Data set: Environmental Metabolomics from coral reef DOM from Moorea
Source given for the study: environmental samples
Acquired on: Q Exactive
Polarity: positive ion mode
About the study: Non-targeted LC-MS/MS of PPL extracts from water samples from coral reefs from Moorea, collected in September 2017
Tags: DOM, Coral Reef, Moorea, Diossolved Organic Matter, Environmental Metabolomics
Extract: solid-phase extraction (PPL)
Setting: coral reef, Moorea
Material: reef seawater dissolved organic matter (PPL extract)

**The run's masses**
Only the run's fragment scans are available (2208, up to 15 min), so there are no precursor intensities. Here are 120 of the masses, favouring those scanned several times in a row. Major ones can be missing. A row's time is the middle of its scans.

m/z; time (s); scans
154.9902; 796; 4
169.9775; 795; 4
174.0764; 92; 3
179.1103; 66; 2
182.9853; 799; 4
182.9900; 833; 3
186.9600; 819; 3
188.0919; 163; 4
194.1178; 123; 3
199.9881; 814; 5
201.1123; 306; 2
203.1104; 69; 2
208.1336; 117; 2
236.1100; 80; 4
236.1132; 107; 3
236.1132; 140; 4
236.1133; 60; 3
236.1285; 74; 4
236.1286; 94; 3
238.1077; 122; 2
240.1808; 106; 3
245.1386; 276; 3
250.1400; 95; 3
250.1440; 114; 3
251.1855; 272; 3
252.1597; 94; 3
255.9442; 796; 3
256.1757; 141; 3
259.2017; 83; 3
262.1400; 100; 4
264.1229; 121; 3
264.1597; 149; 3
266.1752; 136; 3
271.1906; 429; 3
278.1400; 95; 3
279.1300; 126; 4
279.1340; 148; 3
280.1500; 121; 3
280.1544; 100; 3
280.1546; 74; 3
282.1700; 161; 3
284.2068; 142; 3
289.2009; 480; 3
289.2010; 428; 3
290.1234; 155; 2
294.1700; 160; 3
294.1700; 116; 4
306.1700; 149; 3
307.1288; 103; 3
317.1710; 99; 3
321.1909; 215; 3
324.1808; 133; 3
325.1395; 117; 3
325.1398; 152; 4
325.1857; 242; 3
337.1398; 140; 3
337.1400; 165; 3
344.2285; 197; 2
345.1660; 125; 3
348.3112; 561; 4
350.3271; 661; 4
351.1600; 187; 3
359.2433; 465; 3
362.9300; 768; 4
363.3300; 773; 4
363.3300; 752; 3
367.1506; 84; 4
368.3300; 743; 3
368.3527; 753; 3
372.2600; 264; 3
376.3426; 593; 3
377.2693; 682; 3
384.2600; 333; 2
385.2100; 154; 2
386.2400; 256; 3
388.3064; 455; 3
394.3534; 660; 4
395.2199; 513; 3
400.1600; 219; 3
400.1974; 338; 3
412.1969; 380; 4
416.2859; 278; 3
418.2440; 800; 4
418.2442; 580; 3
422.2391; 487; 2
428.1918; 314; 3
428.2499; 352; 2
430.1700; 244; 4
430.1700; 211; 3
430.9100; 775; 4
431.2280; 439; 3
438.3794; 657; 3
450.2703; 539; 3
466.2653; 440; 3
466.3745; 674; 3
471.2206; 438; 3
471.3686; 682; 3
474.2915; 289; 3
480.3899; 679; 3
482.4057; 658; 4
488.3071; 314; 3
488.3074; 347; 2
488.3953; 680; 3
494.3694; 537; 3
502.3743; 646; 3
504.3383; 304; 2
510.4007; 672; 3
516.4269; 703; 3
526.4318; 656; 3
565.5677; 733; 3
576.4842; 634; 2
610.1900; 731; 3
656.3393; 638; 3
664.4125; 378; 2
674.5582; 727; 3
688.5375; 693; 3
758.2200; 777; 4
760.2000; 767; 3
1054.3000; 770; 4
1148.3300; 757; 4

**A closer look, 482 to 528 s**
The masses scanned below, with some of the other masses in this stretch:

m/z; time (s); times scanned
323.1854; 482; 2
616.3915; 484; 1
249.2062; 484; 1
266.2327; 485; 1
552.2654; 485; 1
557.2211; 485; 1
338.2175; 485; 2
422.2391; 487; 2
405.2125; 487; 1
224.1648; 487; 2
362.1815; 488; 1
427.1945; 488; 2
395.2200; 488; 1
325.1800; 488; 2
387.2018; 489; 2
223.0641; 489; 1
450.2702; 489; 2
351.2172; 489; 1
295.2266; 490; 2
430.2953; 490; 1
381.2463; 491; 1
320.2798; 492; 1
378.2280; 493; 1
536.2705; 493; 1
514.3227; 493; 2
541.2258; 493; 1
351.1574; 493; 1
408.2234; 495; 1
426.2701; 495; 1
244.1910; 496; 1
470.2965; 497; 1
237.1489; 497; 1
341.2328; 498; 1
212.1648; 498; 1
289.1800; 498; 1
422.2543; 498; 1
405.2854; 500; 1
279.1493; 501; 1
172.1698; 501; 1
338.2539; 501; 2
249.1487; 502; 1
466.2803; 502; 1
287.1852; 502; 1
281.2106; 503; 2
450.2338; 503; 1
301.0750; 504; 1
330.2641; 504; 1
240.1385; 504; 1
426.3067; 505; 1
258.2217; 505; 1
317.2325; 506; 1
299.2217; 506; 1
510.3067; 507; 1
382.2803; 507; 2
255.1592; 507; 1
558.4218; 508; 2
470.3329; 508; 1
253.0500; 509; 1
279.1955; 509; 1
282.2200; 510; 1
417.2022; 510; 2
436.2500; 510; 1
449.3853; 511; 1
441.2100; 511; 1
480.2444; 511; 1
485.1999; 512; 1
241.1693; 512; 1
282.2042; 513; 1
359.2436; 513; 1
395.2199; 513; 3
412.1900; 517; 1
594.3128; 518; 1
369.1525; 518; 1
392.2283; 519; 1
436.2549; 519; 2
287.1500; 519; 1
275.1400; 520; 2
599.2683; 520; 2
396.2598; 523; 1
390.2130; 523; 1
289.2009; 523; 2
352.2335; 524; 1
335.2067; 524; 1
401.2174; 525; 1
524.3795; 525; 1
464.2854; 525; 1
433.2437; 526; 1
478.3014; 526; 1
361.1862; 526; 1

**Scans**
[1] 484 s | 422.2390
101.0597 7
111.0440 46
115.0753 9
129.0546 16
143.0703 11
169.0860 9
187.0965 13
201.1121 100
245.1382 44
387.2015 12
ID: Likely formula C19H32O9 ([M+NH4]+, ion C19H36NO9+).
Assigned peaks: 387.2015 C19H31O8+ loss of H2O + NH3; 245.1382 C12H21O5+; 201.1121 C10H17O4+; 187.0965 C9H15O4+; 169.0860 C9H13O3+; 143.0703 C7H11O3+; 129.0546 C6H9O3+; 115.0753 C6H11O2+; 111.0440 C6H7O2+; 101.0597 C5H9O2+

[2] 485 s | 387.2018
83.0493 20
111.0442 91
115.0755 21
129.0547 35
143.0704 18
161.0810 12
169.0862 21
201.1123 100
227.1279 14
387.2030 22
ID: Comes out with scan 1, and the two masses fit one molecule, C19H32O9, as [M+NH4]+ there and [M+H-H2O]+ here. That would make the ion C19H31O8+.
Assigned peaks: 387.2030 C19H31O8+ (precursor); 227.1279 C12H19O4+; 201.1123 C10H17O4+; 169.0862 C9H13O3+; 161.0810 C7H13O4+; 143.0704 C7H11O3+; 129.0547 C6H9O3+; 115.0755 C6H11O2+; 111.0442 C6H7O2+; 83.0493 C5H7O+

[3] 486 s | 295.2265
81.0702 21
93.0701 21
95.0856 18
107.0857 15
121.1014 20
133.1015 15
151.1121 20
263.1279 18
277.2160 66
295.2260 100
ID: Tentative composition C18H31O3+.
Assigned peaks: 295.2260 C18H31O3+ (precursor); 277.2160 C18H29O2+ loss of H2O; 151.1121 C10H15O+; 133.1015 C10H13+; 121.1014 C9H13+; 107.0857 C8H11+; 95.0856 C7H11+; 93.0701 C7H9+; 81.0702 C6H9+

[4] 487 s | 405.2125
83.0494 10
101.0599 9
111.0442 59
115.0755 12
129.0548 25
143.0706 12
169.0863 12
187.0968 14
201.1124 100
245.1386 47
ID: Appears at about the same time as scan 1, and together they fit one molecule, C19H32O9, as [M+NH4]+ there and [M+H]+ here. So this ion is probably C19H33O9+.
Assigned peaks: 245.1386 C12H21O5+; 201.1124 C10H17O4+; 187.0968 C9H15O4+; 169.0863 C9H13O3+; 143.0706 C7H11O3+; 129.0548 C6H9O3+; 115.0755 C6H11O2+; 111.0442 C6H7O2+; 101.0599 C5H9O2+; 83.0494 C5H7O+

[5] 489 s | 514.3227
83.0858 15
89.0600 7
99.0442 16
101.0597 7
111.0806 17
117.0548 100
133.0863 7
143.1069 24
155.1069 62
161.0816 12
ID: Likely formula C23H44O11 ([M+NH4]+, ion C23H48NO11+).
Assigned peaks: 161.0816 C7H13O4+; 155.1069 C9H15O2+; 143.1069 C8H15O2+; 133.0863 C6H13O3+; 117.0548 C5H9O3+; 111.0806 C7H11O+; 101.0597 C5H9O2+; 99.0442 C5H7O2+; 89.0600 C4H9O2+; 83.0858 C6H11+

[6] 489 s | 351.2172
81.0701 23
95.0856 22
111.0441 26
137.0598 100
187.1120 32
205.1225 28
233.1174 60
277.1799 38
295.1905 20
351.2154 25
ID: The ion is C20H31O5+.
Assigned peaks: 351.2154 C20H31O5+ (precursor); 295.1905 C17H27O4+ loss of C3H4O; 277.1799 C17H25O3+ loss of C3H6O2; 233.1174 C14H17O3+; 205.1225 C13H17O2+; 187.1120 C13H15O+; 137.0598 C8H9O2+; 111.0441 C6H7O2+; 95.0856 C7H11+; 81.0701 C6H9+

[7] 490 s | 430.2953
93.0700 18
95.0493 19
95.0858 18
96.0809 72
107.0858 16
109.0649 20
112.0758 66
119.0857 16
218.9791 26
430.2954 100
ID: The ion is C26H40NO4+.
Assigned peaks: 430.2954 C26H40NO4+ (precursor); 119.0857 C9H11+; 112.0758 C6H10NO+; 109.0649 C7H9O+; 107.0858 C8H11+; 96.0809 C6H10N+; 95.0858 C7H11+; 95.0493 C6H7O+; 93.0700 C7H9+

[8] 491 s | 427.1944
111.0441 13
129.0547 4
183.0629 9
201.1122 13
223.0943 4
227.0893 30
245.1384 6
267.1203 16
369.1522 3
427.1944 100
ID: Comes out with scan 1, and together they fit one molecule, C19H32O9, as [M+NH4]+ there and [M+Na]+ here. That would make the ion C19H32NaO9+.
Assigned peaks: 427.1944 C19H32NaO9+ (precursor); 369.1522 C16H26NaO8+ loss of C3H6O; 267.1203 C12H20NaO5+; 245.1384 C12H21O5+; 227.0893 C9H16NaO5+; 223.0943 C10H16NaO4+; 201.1122 C10H17O4+; 183.0629 C7H12NaO4+; 129.0547 C6H9O3+; 111.0441 C6H7O2+

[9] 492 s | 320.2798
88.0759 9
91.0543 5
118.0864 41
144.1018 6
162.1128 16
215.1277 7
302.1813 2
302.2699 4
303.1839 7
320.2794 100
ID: The ion is C17H38NO4+.
Assigned peaks: 320.2794 C17H38NO4+ (precursor); 302.2699 C17H36NO3+ loss of H2O; 162.1128 C7H16NO3+; 144.1018 C7H14NO2+; 118.0864 C5H12NO2+; 91.0543 C7H7+; 88.0759 C4H10NO+

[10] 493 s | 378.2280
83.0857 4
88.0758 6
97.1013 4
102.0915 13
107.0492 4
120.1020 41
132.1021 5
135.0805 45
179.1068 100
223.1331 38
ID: The ion is C21H32NO5+.
Assigned peaks: 223.1331 C13H19O3+; 179.1068 C11H15O2+; 135.0805 C9H11O+

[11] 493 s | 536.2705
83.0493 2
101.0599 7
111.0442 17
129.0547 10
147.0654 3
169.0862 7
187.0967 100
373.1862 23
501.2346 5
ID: Likely formula C24H38O12 ([M+NH4]+, ion C24H42NO12+). Likely class: Carboxylic acids and derivatives.
Assigned peaks: 501.2346 C24H37O11+ loss of H2O + NH3; 373.1862 C18H29O8+; 187.0967 C9H15O4+; 169.0862 C9H13O3+; 129.0547 C6H9O3+; 111.0442 C6H7O2+; 101.0599 C5H9O2+

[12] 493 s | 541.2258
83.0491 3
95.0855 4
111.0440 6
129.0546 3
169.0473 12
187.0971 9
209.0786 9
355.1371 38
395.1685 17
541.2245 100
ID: Elutes with scan 11, and together they fit one molecule, C24H38O12, as [M+NH4]+ there and [M+Na]+ here. That would make the ion C24H38NaO12+.
Assigned peaks: 541.2245 C24H38NaO12+ (precursor); 395.1685 C18H28NaO8+; 355.1371 C15H24NaO8+; 209.0786 C9H14NaO4+; 187.0971 C9H15O4+; 169.0473 C6H10NaO4+; 129.0546 C6H9O3+; 111.0440 C6H7O2+; 95.0855 C7H11+; 83.0491 C5H7O+

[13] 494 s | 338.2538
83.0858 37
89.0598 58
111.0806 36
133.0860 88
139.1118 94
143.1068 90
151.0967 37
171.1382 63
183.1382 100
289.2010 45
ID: Likely formula C16H32O6 ([M+NH4]+, ion C16H36NO6+). Likely class: Fatty Acyls.
Assigned peaks: 289.2010 C15H29O5+; 183.1382 C11H19O2+; 171.1382 C10H19O2+; 151.0967 C6H15O4+; 143.1068 C8H15O2+; 139.1118 C9H15O+; 133.0860 C6H13O3+; 111.0806 C7H11O+; 89.0598 C4H9O2+; 83.0858 C6H11+

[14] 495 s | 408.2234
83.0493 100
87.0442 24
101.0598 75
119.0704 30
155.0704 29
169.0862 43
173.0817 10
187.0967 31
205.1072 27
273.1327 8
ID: Likely formula C18H30O9 ([M+NH4]+, ion C18H34NO9+). Likely class: Carboxylic acids and derivatives.
Assigned peaks: 273.1327 C13H21O6+; 205.1072 C9H17O5+; 187.0967 C9H15O4+; 173.0817 C8H13O4+; 169.0862 C9H13O3+; 155.0704 C8H11O3+; 119.0704 C5H11O3+; 101.0598 C5H9O2+; 87.0442 C4H7O2+; 83.0493 C5H7O+

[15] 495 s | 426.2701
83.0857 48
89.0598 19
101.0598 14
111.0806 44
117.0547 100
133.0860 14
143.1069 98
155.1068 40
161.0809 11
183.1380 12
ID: Likely formula C19H36O9 ([M+NH4]+, ion C19H40NO9+).
Assigned peaks: 183.1380 C11H19O2+; 161.0809 C7H13O4+; 155.1068 C9H15O2+; 143.1069 C8H15O2+; 133.0860 C6H13O3+; 117.0547 C5H9O3+; 111.0806 C7H11O+; 101.0598 C5H9O2+; 89.0598 C4H9O2+; 83.0857 C6H11+

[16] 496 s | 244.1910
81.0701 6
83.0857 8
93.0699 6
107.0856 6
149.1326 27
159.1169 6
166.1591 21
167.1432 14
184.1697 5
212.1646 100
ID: Likely formula C13H25NO3 ([M+H]+, ion C13H26NO3+).
Assigned peaks: 212.1646 C12H22NO2+ loss of CH4O; 184.1697 C11H22NO+ loss of C2H4O2; 167.1432 C11H19O+ loss of C2H7NO2; 166.1591 C11H20N+ loss of C2H6O3; 159.1169 C12H15+; 149.1326 C11H17+; 107.0856 C8H11+; 93.0699 C7H9+; 83.0857 C6H11+; 81.0701 C6H9+

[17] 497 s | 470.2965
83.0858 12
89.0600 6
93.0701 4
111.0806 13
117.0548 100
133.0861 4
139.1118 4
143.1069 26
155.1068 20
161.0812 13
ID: Likely formula C21H40O10 ([M+NH4]+, ion C21H44NO10+).
Chance of each structure for C21H40O10 [M+NH4]+: COC(=O)CCCCCCOCCOCCOCCOCCOCCOCC(=O)OC (in silico) (10%); not listed (90%)
Assigned peaks: 161.0812 C7H13O4+; 155.1068 C9H15O2+; 143.1069 C8H15O2+; 117.0548 C5H9O3+; 111.0806 C7H11O+; 93.0701 C7H9+; 89.0600 C4H9O2+; 83.0858 C6H11+

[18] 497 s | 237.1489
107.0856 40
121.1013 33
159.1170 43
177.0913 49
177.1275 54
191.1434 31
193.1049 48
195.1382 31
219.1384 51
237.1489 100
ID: Likely formula C14H20O3 ([M+H]+, ion C14H21O3+).
Chance of each structure for C14H20O3 [M+H]+: CC(=O)C=C(C)C12OOC(C=C1C)CC2(C)C (9%); foedanolide, CCCCC1C(=O)C(C)=C(C)C12CCC(=O)O2 (4%); not listed (87%)
Assigned peaks: 237.1489 C14H21O3+ (precursor); 219.1384 C14H19O2+ loss of H2O; 195.1382 C12H19O2+ loss of C2H2O; 191.1434 C13H19O+ loss of CH2O2; 177.1275 C12H17O+ loss of C2H4O2; 177.0913 C11H13O2+ loss of C3H8O; 159.1170 C12H15+ loss of C2H6O3; 121.1013 C9H13+; 107.0856 C8H11+

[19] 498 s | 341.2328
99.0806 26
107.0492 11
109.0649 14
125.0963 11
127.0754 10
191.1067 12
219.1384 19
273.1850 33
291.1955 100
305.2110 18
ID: Likely formula C19H32O5 ([M+H]+, ion C19H33O5+).
Assigned peaks: 305.2110 C19H29O3+ loss of 2 H2O; 291.1955 C18H27O3+; 273.1850 C18H25O2+; 127.0754 C7H11O2+; 125.0963 C8H13O+; 109.0649 C7H9O+; 107.0492 C7H7O+; 99.0806 C6H11O+

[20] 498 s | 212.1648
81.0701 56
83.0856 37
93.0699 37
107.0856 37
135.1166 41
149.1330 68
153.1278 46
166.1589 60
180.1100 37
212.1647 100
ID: The ion is C12H22NO2+.
Assigned peaks: 212.1647 C12H22NO2+ (precursor); 166.1589 C11H20N+ loss of CH2O2; 153.1278 C10H17O+ loss of C2H5NO; 149.1330 C11H17+ loss of CH5NO2; 135.1166 C10H15+ loss of C2H7NO2; 107.0856 C8H11+; 93.0699 C7H9+; 83.0856 C6H11+; 81.0701 C6H9+

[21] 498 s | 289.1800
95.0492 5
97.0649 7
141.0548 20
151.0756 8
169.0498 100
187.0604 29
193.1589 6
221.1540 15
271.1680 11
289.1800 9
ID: The ion is C18H25O3+. A better scan would help confirm this. Much of the strong signal is not assigned to this ion.

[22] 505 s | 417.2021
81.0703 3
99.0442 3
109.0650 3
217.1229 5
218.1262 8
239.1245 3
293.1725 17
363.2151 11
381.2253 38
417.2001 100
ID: Neutral losses: HCl to 381.2253. Small ions: 109.0650 C7H9O+, 99.0442 C5H7O2+, 81.0703 C6H9+.

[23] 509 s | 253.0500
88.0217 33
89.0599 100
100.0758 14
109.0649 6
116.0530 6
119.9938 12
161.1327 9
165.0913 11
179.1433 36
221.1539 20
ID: The ion is C8H17N2OS3+. A better scan would help confirm this. Much of the strong signal is not assigned to this ion.

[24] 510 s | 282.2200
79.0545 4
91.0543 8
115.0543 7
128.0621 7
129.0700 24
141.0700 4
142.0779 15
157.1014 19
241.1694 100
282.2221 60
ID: Small ions: 157.1014 C12H13+, 129.0700 C10H9+, 115.0543 C9H7+, 91.0543 C7H7+.

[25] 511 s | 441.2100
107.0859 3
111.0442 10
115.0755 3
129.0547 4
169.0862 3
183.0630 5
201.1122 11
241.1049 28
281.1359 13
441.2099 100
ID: Likely formula C20H34O9 ([M+Na]+, ion C20H34NaO9+).
Assigned peaks: 441.2099 C20H34NaO9+ (precursor); 281.1359 C13H22NaO5+; 241.1049 C10H18NaO5+; 201.1122 C10H17O4+; 183.0630 C7H12NaO4+; 169.0862 C9H13O3+; 129.0547 C6H9O3+; 115.0755 C6H11O2+; 111.0442 C6H7O2+; 107.0859 C8H11+

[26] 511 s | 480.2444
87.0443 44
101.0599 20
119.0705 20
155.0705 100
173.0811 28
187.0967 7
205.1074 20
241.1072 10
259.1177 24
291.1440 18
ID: Likely formula C21H34O11 ([M+NH4]+, ion C21H38NO11+). Likely class: Carboxylic acids and derivatives.
Chance of each structure for C21H34O11 [M+NH4]+: COC(=O)CC(C)OC(=O)CC(C)OC(=O)CC(C)OC(=O)CC(C)OC(=O)CC(C)O (in silico) (18%); not listed (82%)
Assigned peaks: 291.1440 C13H23O7+; 259.1177 C12H19O6+; 241.1072 C12H17O5+; 205.1074 C9H17O5+; 187.0967 C9H15O4+; 173.0811 C8H13O4+; 155.0705 C8H11O3+; 119.0705 C5H11O3+; 101.0599 C5H9O2+; 87.0443 C4H7O2+

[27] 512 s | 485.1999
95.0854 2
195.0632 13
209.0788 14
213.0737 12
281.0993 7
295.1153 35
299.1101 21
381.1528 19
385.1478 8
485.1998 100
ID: Comes out with scan 26, and together they fit one molecule, C21H34O11, as [M+NH4]+ there and [M+Na]+ here. The ion is then C21H34NaO11+.
Chance of each structure for C21H34O11 [M+Na]+: COC(=O)CC(C)OC(=O)CC(C)OC(=O)CC(C)OC(=O)CC(C)OC(=O)CC(C)O (in silico) (23%); not listed (77%)
Assigned peaks: 485.1998 C21H34NaO11+ (precursor); 385.1478 C16H26NaO9+; 381.1528 C17H26NaO8+; 299.1101 C12H20NaO7+; 295.1153 C13H20NaO6+; 281.0993 C12H18NaO6+; 213.0737 C8H14NaO5+; 209.0788 C9H14NaO4+; 195.0632 C8H12NaO4+; 95.0854 C7H11+

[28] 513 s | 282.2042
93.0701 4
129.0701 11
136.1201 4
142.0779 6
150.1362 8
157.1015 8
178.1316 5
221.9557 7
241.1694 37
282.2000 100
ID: No confident match or formula.

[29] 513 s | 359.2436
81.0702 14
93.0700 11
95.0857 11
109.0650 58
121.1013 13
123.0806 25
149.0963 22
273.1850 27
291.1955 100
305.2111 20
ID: Likely formula C19H34O6 ([M+H]+, ion C19H35O6+).
Assigned peaks: 305.2111 C19H29O3+ loss of 3 H2O; 291.1955 C18H27O3+; 273.1850 C18H25O2+; 149.0963 C10H13O+; 123.0806 C8H11O+; 121.1013 C9H13+; 109.0650 C7H9O+; 95.0857 C7H11+; 93.0700 C7H9+; 81.0702 C6H9+

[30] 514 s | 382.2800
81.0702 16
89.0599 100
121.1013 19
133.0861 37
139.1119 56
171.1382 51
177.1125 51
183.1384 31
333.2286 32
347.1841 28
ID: Likely formula C18H36O7 ([M+NH4]+, ion C18H40NO7+).
Assigned peaks: 183.1384 C11H19O2+; 177.1125 C8H17O4+; 171.1382 C10H19O2+; 139.1119 C9H15O+; 133.0861 C6H13O3+; 121.1013 C9H13+; 89.0599 C4H9O2+; 81.0702 C6H9+

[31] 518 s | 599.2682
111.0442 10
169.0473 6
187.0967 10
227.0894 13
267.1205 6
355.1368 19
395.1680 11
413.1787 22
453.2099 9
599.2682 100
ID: Likely formula C27H44O13 ([M+Na]+, ion C27H44NaO13+). Likely class: Carboxylic acids and derivatives.
Assigned peaks: 599.2682 C27H44NaO13+ (precursor); 453.2099 C21H34NaO9+; 413.1787 C18H30NaO9+; 395.1680 C18H28NaO8+; 355.1368 C15H24NaO8+; 267.1205 C12H20NaO5+; 227.0894 C9H16NaO5+; 187.0967 C9H15O4+; 169.0473 C6H10NaO4+; 111.0442 C6H7O2+

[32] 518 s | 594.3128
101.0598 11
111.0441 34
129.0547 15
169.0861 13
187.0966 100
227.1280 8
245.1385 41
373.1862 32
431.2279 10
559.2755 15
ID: Appears at about the same time as scan 31, and together they fit one molecule, C27H44O13, as [M+Na]+ there and [M+NH4]+ here. The ion is then C27H48NO13+.
Assigned peaks: 559.2755 C27H43O12+ loss of H2O + NH3; 431.2279 C21H35O9+; 373.1862 C18H29O8+; 245.1385 C12H21O5+; 227.1280 C12H19O4+; 187.0966 C9H15O4+; 169.0861 C9H13O3+; 129.0547 C6H9O3+; 111.0441 C6H7O2+; 101.0598 C5H9O2+

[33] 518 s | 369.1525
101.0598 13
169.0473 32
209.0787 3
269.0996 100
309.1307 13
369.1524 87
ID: Likely formula C16H26O8 ([M+Na]+, ion C16H26NaO8+).
Chance of each structure for C16H26O8 [M+Na]+: CC(=O)OCC(C)OC(=O)CCCCC(=O)OC(C)COC(C)=O (in silico) (7%); CC(=O)OC(C)COC(=O)CCCCC(=O)OCC(C)OC(C)=O (in silico) (5%); not listed (88%)
Assigned peaks: 369.1524 C16H26NaO8+ (precursor); 309.1307 C14H22NaO6+ loss of C2H4O2; 269.0996 C11H18NaO6+; 169.0473 C6H10NaO4+; 101.0598 C5H9O2+

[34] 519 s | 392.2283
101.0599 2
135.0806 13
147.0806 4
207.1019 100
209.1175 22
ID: Tentative composition C18H34NO8+. Another ion of the same compound would help confirm this.
Assigned peaks: 209.1175 C12H17O3+; 207.1019 C12H15O3+; 147.0806 C10H11O+; 135.0806 C9H11O+

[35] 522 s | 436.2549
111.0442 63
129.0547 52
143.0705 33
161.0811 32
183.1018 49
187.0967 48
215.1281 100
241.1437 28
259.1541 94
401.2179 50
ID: Likely formula C20H34O9 ([M+NH4]+, ion C20H38NO9+).
Assigned peaks: 401.2179 C20H33O8+ loss of H2O + NH3; 259.1541 C13H23O5+; 241.1437 C13H21O4+; 215.1281 C11H19O4+; 187.0967 C9H15O4+; 183.1018 C10H15O3+; 161.0811 C7H13O4+; 143.0705 C7H11O3+; 129.0547 C6H9O3+; 111.0442 C6H7O2+

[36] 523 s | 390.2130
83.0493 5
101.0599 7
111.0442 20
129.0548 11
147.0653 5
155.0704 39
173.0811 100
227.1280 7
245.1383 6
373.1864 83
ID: Likely formula C18H28O8 ([M+NH4]+, ion C18H32NO8+).
Chance of each structure for C18H28O8 [M+NH4]+: O=C1CCCCC(=O)OCCOC(=O)CCCCC(=O)OCCCCO1 (in silico) (11%); not listed (89%)
Assigned peaks: 373.1864 C18H29O8+ loss of NH3; 245.1383 C12H21O5+; 227.1280 C12H19O4+; 173.0811 C8H13O4+; 155.0704 C8H11O3+; 147.0653 C6H11O4+; 129.0548 C6H9O3+; 111.0442 C6H7O2+; 101.0599 C5H9O2+; 83.0493 C5H7O+

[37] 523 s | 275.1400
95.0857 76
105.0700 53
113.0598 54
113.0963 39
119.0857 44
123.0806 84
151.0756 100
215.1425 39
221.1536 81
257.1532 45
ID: Small ions: 151.0756 C9H11O2+, 123.0806 C8H11O+, 119.0857 C9H11+, 113.0963 C7H13O+, 113.0598 C6H9O2+, 105.0700 C8H9+, 95.0857 C7H11+.

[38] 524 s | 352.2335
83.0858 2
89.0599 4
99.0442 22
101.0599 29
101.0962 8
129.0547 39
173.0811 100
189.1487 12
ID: Likely formula C16H30O7 ([M+NH4]+, ion C16H34NO7+).
Chance of each structure for C16H30O7 [M+NH4]+: CCCCOCCOCCOCCOC(=O)CCCC(=O)OC (in silico) (18%); not listed (82%)
Assigned peaks: 189.1487 C10H21O3+; 173.0811 C8H13O4+; 129.0547 C6H9O3+; 101.0962 C6H13O+; 101.0599 C5H9O2+; 99.0442 C5H7O2+

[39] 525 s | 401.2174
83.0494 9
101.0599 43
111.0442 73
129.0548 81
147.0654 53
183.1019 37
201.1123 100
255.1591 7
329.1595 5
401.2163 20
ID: The ion is C20H33O8+. Likely class: Carboxylic acids and derivatives.
Assigned peaks: 401.2163 C20H33O8+ (precursor); 329.1595 C16H25O7+ loss of C4H8O; 255.1591 C14H23O4+; 201.1123 C10H17O4+; 183.1019 C10H15O3+; 147.0654 C6H11O4+; 129.0548 C6H9O3+; 111.0442 C6H7O2+; 101.0599 C5H9O2+; 83.0494 C5H7O+

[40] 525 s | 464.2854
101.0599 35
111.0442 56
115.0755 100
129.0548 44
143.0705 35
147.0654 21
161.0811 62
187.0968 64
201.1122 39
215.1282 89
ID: Likely formula C22H38O9 ([M+NH4]+, ion C22H42NO9+).
Assigned peaks: 215.1282 C11H19O4+; 201.1122 C10H17O4+; 187.0968 C9H15O4+; 161.0811 C7H13O4+; 147.0654 C6H11O4+; 143.0705 C7H11O3+; 129.0548 C6H9O3+; 115.0755 C6H11O2+; 111.0442 C6H7O2+; 101.0599 C5H9O2+

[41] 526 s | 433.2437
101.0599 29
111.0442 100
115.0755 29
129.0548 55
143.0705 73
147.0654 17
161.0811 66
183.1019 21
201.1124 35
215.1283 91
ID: Likely formula C21H36O9 ([M+H]+, ion C21H37O9+).
Assigned peaks: 215.1283 C11H19O4+; 201.1124 C10H17O4+; 183.1019 C10H15O3+; 161.0811 C7H13O4+; 147.0654 C6H11O4+; 143.0705 C7H11O3+; 129.0548 C6H9O3+; 115.0755 C6H11O2+; 111.0442 C6H7O2+; 101.0599 C5H9O2+

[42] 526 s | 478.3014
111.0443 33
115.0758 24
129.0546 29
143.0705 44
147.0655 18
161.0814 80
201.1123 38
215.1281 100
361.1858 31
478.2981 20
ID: Likely formula C23H40O9 ([M+NH4]+, ion C23H44NO9+).
Assigned peaks: 478.2981 C23H44NO9+ (precursor); 361.1858 C17H29O8+; 215.1281 C11H19O4+; 201.1123 C10H17O4+; 161.0814 C7H13O4+; 147.0655 C6H11O4+; 143.0705 C7H11O3+; 129.0546 C6H9O3+; 115.0758 C6H11O2+; 111.0443 C6H7O2+

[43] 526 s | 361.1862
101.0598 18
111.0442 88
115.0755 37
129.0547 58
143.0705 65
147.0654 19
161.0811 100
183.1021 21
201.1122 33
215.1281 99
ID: The ion is C17H29O8+. Possibly formed in the source.
Assigned peaks: 215.1281 C11H19O4+; 201.1122 C10H17O4+; 183.1021 C10H15O3+; 161.0811 C7H13O4+; 147.0654 C6H11O4+; 143.0705 C7H11O3+; 129.0547 C6H9O3+; 115.0755 C6H11O2+; 111.0442 C6H7O2+; 101.0598 C5H9O2+

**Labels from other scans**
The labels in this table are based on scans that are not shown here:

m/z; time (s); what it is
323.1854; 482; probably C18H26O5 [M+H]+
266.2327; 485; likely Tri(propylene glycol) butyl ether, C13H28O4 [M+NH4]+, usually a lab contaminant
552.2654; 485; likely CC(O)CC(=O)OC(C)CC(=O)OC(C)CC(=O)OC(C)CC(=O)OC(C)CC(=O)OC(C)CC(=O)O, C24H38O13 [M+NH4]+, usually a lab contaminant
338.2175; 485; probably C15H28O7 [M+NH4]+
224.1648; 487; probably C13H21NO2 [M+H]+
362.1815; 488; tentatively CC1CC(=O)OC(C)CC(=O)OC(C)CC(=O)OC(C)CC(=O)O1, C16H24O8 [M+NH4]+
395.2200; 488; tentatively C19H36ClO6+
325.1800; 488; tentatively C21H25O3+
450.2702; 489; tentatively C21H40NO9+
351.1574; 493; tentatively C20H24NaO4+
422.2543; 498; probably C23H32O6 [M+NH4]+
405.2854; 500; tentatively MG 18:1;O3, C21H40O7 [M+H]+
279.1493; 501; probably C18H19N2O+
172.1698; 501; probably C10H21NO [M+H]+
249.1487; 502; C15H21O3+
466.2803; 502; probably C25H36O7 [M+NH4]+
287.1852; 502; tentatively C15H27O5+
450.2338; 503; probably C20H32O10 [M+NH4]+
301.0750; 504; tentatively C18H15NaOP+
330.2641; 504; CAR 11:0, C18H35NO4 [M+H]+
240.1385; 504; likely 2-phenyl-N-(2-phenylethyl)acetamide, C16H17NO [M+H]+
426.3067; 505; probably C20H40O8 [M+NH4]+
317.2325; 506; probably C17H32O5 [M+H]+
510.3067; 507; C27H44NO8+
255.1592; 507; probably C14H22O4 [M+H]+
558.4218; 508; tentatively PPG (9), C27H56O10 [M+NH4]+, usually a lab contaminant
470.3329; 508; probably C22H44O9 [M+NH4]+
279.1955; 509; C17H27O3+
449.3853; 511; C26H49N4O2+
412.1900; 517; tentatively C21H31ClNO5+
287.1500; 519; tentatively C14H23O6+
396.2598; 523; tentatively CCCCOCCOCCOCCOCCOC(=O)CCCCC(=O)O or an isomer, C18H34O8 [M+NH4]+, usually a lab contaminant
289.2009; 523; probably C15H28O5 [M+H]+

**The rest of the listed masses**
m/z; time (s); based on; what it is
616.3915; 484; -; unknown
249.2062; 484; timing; probably [M+H]+ of the molecule that gives 266.2327 (likely Tri(propylene glycol) butyl ether), usually a lab contaminant
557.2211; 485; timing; probably [M+Na]+ of the molecule that gives 552.2654 (C24H38O13), usually a lab contaminant
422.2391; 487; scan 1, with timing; probably [M+NH4]+ of the molecule that gives 405.2125 (C19H32O9)
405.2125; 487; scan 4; probably C19H32O9 [M+H]+
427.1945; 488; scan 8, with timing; probably [M+Na]+ of the molecule that gives 405.2125 (C19H32O9)
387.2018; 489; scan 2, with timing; probably [M+H-H2O]+ of the molecule that gives 405.2125 (C19H32O9)
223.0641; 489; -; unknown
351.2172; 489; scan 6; C20H31O5+
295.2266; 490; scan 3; tentatively C18H31O3+
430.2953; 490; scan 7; C26H40NO4+
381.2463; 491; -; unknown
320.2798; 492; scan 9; C17H38NO4+
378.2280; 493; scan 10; C21H32NO5+
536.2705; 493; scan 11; probably C24H38O12 [M+NH4]+
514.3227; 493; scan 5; probably C23H44O11 [M+NH4]+
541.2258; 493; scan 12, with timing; probably [M+Na]+ of the molecule that gives 536.2705 (C24H38O12)
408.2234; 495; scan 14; probably C18H30O9 [M+NH4]+
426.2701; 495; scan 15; probably C19H36O9 [M+NH4]+
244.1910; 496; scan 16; probably C13H25NO3 [M+H]+
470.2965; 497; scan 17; probably C21H40O10 [M+NH4]+
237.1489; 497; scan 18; probably C14H20O3 [M+H]+
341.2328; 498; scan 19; probably C19H32O5 [M+H]+
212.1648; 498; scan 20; C12H22NO2+
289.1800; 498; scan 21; probably C18H25O3+ (the spectrum may be mixed)
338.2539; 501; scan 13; probably C16H32O6 [M+NH4]+
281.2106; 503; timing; probably [M+H-2H2O]+ of the molecule that gives 317.2325 (C17H32O5)
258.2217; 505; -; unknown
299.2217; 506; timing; probably [M+H-H2O]+ of the molecule that gives 317.2325 (C17H32O5)
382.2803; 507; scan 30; probably C18H36O7 [M+NH4]+
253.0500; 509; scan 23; probably C8H17N2OS3+ (the spectrum may be mixed)
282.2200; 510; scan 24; unknown
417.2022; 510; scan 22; unknown
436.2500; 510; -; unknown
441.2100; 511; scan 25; probably C20H34O9 [M+Na]+
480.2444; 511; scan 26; probably C21H34O11 [M+NH4]+
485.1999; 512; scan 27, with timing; probably [M+Na]+ of the molecule that gives 480.2444 (C21H34O11)
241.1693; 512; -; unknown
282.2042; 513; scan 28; unknown
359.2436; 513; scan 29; probably C19H34O6 [M+H]+
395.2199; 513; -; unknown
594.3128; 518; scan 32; probably C27H44O13 [M+NH4]+
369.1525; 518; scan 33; probably C16H26O8 [M+Na]+
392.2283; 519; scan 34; tentatively C18H34NO8+
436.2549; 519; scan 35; probably C20H34O9 [M+NH4]+
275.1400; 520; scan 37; unknown
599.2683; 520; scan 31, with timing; probably [M+Na]+ of the molecule that gives 594.3128 (C27H44O13)
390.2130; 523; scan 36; probably C18H28O8 [M+NH4]+
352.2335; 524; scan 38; probably C16H30O7 [M+NH4]+
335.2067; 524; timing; probably [M+H]+ of the molecule that gives 352.2335 (C16H30O7)
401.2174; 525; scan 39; C20H33O8+
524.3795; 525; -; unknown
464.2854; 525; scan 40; probably C22H38O9 [M+NH4]+
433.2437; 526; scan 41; probably C21H36O9 [M+H]+
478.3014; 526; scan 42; probably C23H40O9 [M+NH4]+
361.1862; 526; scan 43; C17H29O8+

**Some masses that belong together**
- At 485 s, 2 masses probably come from one molecule, likely Tri(propylene glycol) butyl ether (C13H28O4), usually a lab contaminant: 266.2327 [M+NH4]+ and 249.2062 [M+H]+.
- At 485 s, 2 masses probably come from one molecule, likely CC(O)CC(=O)OC(C)CC(=O)OC(C)CC(=O)OC(C)CC(=O)OC(C)CC(=O)OC(C)CC(=O)O (C24H38O13), usually a lab contaminant: 552.2654 [M+NH4]+ and 557.2211 [M+Na]+.
- At 487 s, 4 masses probably come from one molecule, C19H32O9: 405.2125 [M+H]+, 427.1945 [M+Na]+, 422.2391 [M+NH4]+ and 387.2018 [M+H-H2O]+.
- At 493 s, 2 masses probably come from one molecule, C24H38O12: 536.2705 [M+NH4]+ and 541.2258 [M+Na]+.
- At 506 s, 3 masses probably come from one molecule, C17H32O5: 317.2325 [M+H]+, 299.2217 [M+H-H2O]+ and 281.2106 [M+H-2H2O]+.
- At 511 s, 2 masses probably come from one molecule, C21H34O11: 480.2444 [M+NH4]+ and 485.1999 [M+Na]+.
- At 518 s, 2 masses probably come from one molecule, C27H44O13: 594.3128 [M+NH4]+ and 599.2683 [M+Na]+.
- At 524 s, 2 masses probably come from one molecule, C16H30O7: 352.2335 [M+NH4]+ and 335.2067 [M+H]+.